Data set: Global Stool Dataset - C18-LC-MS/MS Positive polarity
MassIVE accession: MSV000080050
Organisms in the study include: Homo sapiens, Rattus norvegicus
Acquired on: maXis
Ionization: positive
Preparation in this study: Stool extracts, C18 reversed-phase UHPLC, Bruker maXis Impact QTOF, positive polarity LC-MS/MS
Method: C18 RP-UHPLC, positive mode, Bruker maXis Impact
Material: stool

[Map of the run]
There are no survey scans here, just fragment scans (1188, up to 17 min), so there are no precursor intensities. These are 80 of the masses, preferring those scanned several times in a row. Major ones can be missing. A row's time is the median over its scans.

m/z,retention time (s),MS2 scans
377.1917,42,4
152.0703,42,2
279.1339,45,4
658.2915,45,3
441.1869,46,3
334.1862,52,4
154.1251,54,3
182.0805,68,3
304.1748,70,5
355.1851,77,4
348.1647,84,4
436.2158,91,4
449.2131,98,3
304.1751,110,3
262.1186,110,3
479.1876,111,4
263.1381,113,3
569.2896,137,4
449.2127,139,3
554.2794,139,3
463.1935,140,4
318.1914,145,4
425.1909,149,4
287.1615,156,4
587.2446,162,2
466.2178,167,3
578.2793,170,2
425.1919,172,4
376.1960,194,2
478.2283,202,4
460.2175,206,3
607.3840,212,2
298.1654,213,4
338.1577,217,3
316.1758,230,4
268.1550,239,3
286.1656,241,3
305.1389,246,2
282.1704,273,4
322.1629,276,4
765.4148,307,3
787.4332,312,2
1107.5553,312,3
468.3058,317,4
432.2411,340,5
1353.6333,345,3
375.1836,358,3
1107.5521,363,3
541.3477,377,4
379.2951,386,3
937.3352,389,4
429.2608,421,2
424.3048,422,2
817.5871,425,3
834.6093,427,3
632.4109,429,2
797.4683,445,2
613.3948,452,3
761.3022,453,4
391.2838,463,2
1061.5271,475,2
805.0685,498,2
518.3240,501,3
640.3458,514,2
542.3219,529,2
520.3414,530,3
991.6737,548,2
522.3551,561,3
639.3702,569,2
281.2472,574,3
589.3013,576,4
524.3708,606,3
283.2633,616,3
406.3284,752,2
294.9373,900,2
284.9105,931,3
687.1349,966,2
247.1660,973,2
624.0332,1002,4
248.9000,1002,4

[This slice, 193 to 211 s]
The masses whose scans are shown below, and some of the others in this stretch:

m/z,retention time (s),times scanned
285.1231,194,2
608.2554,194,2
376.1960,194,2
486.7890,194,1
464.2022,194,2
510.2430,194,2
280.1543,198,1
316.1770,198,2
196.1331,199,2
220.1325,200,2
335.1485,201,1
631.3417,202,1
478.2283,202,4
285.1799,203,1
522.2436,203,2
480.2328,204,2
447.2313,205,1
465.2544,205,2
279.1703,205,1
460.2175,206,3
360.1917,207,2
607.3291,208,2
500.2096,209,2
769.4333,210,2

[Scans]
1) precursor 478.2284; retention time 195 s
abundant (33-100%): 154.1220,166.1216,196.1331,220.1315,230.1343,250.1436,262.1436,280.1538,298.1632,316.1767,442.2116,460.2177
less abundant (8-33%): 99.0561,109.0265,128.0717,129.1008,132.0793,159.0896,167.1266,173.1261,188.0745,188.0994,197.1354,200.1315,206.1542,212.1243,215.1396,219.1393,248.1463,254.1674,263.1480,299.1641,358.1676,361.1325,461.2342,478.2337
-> Ion C21H36NO11+, likely [M+H]+ of C21H35NO11; structure open. (p = 0.73).
Structure candidates for C21H35NO11 [M+H]+, most likely first: 0.23 O=C1CC2(CCCCC2)CN1CC1(O)OC(CO)C(OC2OC(CO)C(O)C(O)C2O)C1O | 0.13 O=C1CC2(CCCCC2)CN1CC1(O)OCC(O)C(OC2OC(CO)C(O)C(O)C2O)C1O | 0.03 O=C1CC2(CCCCC2)CN1C1OC(CO)C(OC2OC(CO)C(O)C(O)C2O)C(O)C1O | 0.61 none of these
Fragment ions: 154.1220 C9H16NO+ | 166.1216 C10H16NO+ | 196.1331 C11H18NO2+ | 206.1542 C13H20NO+ | 220.1315 C13H18NO2+ | 250.1436 C14H20NO3+ | 262.1436 C15H20NO3+ | 280.1538 C15H22NO4+ | 298.1632 C15H24NO5+ | 460.2177 C21H34NO10+

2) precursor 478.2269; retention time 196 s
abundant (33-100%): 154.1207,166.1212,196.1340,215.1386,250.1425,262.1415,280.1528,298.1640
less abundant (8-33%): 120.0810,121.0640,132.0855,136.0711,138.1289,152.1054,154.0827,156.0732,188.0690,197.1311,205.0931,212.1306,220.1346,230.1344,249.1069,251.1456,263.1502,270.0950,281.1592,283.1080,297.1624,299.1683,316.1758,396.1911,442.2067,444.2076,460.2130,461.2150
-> Tentative composition C21H36NO11+. A better scan would help confirm this.

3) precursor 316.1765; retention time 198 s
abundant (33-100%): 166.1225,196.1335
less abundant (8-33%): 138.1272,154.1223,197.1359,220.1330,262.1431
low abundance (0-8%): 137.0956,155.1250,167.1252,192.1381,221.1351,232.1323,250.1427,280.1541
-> The ion is C15H26NO6+. Possibly formed in the source. (p = 0.95).
Fragment ions: 137.0956 C9H13O+ | 138.1272 C9H16N+ | 154.1223 C9H16NO+ | 166.1225 C10H16NO+ | 196.1335 C11H18NO2+ | 220.1330 C13H18NO2+ | 262.1431 C15H20NO3+

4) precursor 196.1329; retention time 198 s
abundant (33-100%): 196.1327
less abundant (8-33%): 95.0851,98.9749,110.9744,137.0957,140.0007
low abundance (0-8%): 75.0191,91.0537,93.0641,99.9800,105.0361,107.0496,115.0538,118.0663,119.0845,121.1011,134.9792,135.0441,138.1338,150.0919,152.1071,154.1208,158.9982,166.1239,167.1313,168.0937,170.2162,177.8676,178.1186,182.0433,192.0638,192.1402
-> The ion is C11H18NO2+.

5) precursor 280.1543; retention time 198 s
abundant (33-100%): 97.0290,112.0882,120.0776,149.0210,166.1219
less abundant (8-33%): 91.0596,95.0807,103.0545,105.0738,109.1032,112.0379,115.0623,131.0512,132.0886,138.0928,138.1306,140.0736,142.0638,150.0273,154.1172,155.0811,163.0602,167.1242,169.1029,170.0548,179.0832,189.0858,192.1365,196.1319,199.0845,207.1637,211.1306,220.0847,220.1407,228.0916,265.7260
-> Tentative composition C15H22NO4+. Possibly formed in the source. Much of the strong signal is not assigned to this ion.

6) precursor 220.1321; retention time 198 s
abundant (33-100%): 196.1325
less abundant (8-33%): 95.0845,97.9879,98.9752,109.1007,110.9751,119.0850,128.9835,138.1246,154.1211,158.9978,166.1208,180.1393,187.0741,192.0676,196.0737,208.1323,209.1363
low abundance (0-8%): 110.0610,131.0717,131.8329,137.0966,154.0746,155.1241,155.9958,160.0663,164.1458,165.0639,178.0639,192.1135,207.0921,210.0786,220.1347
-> Tentative composition C13H18NO2+. A better scan would help confirm this.

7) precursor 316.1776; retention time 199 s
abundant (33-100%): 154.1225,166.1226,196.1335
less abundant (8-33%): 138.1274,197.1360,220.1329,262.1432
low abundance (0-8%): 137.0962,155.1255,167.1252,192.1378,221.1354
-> Ion C15H26NO6+, likely [M+H]+ of C15H25NO6; structure open. (p = 0.86).
Fragment ions: 137.0962 C9H13O+ | 138.1274 C9H16N+ | 154.1225 C9H16NO+ | 166.1226 C10H16NO+ | 196.1335 C11H18NO2+ | 220.1329 C13H18NO2+ | 262.1432 C15H20NO3+

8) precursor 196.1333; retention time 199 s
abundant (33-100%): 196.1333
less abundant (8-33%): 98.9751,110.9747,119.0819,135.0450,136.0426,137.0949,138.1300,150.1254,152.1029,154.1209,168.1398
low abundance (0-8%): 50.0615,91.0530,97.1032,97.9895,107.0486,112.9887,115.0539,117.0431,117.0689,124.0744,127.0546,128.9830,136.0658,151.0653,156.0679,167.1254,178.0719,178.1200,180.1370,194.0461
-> The ion is C11H18NO2+.

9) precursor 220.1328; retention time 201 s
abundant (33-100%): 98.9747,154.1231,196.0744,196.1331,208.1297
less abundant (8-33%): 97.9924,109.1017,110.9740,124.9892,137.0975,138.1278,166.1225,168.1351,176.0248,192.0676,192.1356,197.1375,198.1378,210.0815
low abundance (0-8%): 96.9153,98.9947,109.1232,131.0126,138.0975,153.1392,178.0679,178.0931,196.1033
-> Tentative composition C13H18NO2+.

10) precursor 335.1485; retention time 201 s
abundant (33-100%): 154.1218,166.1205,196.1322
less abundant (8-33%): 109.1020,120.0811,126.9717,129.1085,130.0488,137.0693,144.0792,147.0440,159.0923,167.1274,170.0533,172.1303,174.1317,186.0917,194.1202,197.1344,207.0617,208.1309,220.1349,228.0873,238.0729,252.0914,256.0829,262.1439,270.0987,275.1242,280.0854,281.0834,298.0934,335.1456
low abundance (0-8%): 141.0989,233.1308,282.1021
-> Low-mass fragments fit 130.0488 C5H8NO3+, 120.0811 C8H10N+.

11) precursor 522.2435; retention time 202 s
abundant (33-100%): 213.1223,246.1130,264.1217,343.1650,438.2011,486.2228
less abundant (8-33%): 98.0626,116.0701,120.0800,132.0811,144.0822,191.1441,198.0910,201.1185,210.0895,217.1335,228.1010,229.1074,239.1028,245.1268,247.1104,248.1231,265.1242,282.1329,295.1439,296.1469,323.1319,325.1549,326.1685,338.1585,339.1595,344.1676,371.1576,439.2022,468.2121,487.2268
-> Ion C25H36N3O9+, likely [M+H]+ of C25H35N3O9; structure open. (p = 0.91).
Structure candidates for C25H35N3O9 [M+H]+, most likely first: 0.14 O=C(CNC(Cc1ccccc1)C(=O)N1CCCC1C(=O)N1CCCC1C(=O)O)C(O)C(O)C(O)CO (in silico) | 0.04 O=C(O)C1CCCN1C(=O)C1CCCN1C(=O)C(Cc1ccccc1)NCC1(O)OC(CO)C(O)C1O (in silico) | 0.82 none of these
Fragment ions: 116.0701 C5H10NO2+ | 120.0800 C8H10N+ | 132.0811 C9H10N+ | 198.0910 C13H12NO+ | 213.1223 C10H17N2O3+ | 217.1335 C13H17N2O+ | 228.1010 C14H14NO2+ | 239.1028 C11H15N2O4+ | 245.1268 C14H17N2O2+ | 246.1130 C14H16NO3+ | 247.1104 C18H15O+ | 248.1231 C9H18N3O5+ | 264.1217 C14H18NO4+ | 282.1329 C14H20NO5+ | 295.1439 C18H19N2O2+ | 323.1319 C13H23O9+ | 325.1549 C19H21N2O3+ | 326.1685 C15H24N3O5+ | 338.1585 C17H24NO6+ | 339.1595 C21H23O4+ | 343.1650 C19H23N2O4+ | 371.1576 C20H23N2O5+ | 438.2011 C24H28N3O5+ | 468.2121 C25H30N3O6+ | 486.2228 C25H32N3O7+

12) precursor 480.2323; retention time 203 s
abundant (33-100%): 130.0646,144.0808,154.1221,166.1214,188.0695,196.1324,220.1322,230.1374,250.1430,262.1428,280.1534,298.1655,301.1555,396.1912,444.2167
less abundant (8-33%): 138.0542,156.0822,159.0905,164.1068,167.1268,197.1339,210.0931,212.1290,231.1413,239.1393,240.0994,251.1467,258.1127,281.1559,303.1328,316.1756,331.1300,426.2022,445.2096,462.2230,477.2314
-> Formula candidates: C23H34N3O8+ 0.24. Losses from the precursor: H2O to 462.2230. Low-mass fragments fit 164.1068 C10H14NO+, 159.0905 C10H11N2+, 144.0808 C10H10N+, 130.0646 C9H8N+.

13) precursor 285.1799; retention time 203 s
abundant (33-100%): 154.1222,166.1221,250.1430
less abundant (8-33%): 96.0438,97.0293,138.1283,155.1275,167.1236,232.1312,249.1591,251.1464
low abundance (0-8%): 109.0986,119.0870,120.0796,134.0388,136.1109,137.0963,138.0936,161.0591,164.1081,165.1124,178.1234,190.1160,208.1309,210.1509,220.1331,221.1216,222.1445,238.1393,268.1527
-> The ion is C14H25N2O4+. (p = 0.95).
Fragment ions: 96.0438 C5H6NO+ | 137.0963 C9H13O+ | 138.1283 C9H16N+ | 154.1222 C9H16NO+ | 165.1124 C7H17O4+ | 166.1221 C10H16NO+ | 220.1331 C13H18NO2+ | 249.1591 C14H21N2O2+ | 250.1430 C14H20NO3+ | 268.1527 C14H22NO4+

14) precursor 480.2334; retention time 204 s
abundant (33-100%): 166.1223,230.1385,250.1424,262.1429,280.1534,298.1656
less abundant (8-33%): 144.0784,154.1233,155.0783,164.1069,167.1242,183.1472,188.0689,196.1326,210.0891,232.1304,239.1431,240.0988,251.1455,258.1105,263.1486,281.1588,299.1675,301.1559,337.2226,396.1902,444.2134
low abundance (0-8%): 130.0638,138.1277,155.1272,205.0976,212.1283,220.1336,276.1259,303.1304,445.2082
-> Losses from the precursor: 2 H2O to 444.2134. Low-mass fragments fit 166.1223 C10H16NO+, 164.1069 C10H14NO+, 138.1277 C9H16N+.

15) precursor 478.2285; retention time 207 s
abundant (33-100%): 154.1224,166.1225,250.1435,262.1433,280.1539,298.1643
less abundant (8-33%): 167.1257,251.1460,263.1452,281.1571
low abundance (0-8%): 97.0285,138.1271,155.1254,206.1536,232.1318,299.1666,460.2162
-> [M+H]+ of C21H35NO11; a weak lead is O=C1CC2(CCCCC2)CN1CC1(O)OC(CO)C(OC2OC(CO)C(O)C(O)C2O)C1O or something close to it. (p = 0.50).
Structure candidates for C21H35NO11 [M+H]+, most likely first: 0.39 O=C1CC2(CCCCC2)CN1CC1(O)OC(CO)C(OC2OC(CO)C(O)C(O)C2O)C1O | 0.08 O=C1CC2(CCCCC2)CN1CC1(O)OCC(O)C(OC2OC(CO)C(O)C(O)C2O)C1O | 0.06 O=C1CC2(CCCCC2)CN1C1OC(CO)C(OC2OC(CO)C(O)C(O)C2O)C(O)C1O | 0.47 none of these
Fragment ions: 154.1224 C9H16NO+ | 166.1225 C10H16NO+ | 206.1536 C13H20NO+ | 232.1318 C14H18NO2+ | 250.1435 C14H20NO3+ | 262.1433 C15H20NO3+ | 280.1539 C15H22NO4+ | 298.1643 C15H24NO5+ | 460.2162 C21H34NO10+

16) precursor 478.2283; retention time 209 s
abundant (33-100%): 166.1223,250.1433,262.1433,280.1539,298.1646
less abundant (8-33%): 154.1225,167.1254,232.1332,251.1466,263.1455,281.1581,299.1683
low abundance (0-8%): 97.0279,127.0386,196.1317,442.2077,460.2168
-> [M+H]+ of C21H35NO11; a weak lead is O=C1CC2(CCCCC2)CN1CC1(O)OC(CO)C(OC2OC(CO)C(O)C(O)C2O)C1O or something close to it. (p = 0.50).
Structure candidates for C21H35NO11 [M+H]+, most likely first: 0.39 O=C1CC2(CCCCC2)CN1CC1(O)OC(CO)C(OC2OC(CO)C(O)C(O)C2O)C1O | 0.08 O=C1CC2(CCCCC2)CN1CC1(O)OCC(O)C(OC2OC(CO)C(O)C(O)C2O)C1O | 0.06 O=C1CC2(CCCCC2)CN1C1OC(CO)C(OC2OC(CO)C(O)C(O)C2O)C(O)C1O | 0.47 none of these
Fragment ions: 154.1225 C9H16NO+ | 166.1223 C10H16NO+ | 232.1332 C14H18NO2+ | 250.1433 C14H20NO3+ | 262.1433 C15H20NO3+ | 280.1539 C15H22NO4+ | 298.1646 C15H24NO5+

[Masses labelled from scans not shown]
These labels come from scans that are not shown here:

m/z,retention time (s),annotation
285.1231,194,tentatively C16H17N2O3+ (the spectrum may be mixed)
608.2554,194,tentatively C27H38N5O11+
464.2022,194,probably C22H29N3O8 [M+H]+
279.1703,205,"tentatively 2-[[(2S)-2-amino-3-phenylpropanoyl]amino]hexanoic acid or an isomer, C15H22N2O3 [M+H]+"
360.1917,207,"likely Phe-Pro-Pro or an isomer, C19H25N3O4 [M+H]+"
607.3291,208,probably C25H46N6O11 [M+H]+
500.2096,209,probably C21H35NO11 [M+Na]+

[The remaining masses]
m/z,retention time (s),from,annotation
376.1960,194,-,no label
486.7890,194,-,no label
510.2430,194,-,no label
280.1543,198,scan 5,tentatively C15H22NO4+ (the spectrum may be mixed)
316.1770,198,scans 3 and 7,probably C15H25NO6 [M+H]+
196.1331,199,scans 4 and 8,probably C11H18NO2+
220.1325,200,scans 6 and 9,tentatively C13H18NO2+
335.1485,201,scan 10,no label
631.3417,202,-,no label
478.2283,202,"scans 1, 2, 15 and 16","tentatively O=C1CC2(CCCCC2)CN1CC1(O)OC(CO)C(OC2OC(CO)C(O)C(O)C2O)C1O or an isomer, C21H35NO11 [M+H]+"
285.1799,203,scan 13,C14H25N2O4+
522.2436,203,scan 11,probably C25H35N3O9 [M+H]+
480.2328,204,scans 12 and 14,no label
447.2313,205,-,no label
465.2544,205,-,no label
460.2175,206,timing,probably [M+H-H2O]+ of the molecule that gives 478.2283 (C21H35NO11)
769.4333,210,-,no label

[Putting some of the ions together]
- At 202 s, 2 masses probably come from one molecule, tentatively O=C1CC2(CCCCC2)CN1CC1(O)OC(CO)C(OC2OC(CO)C(O)C(O)C2O)C1O or an isomer (C21H35NO11): 478.2283 [M+H]+ and 460.2175 [M+H-H2O]+.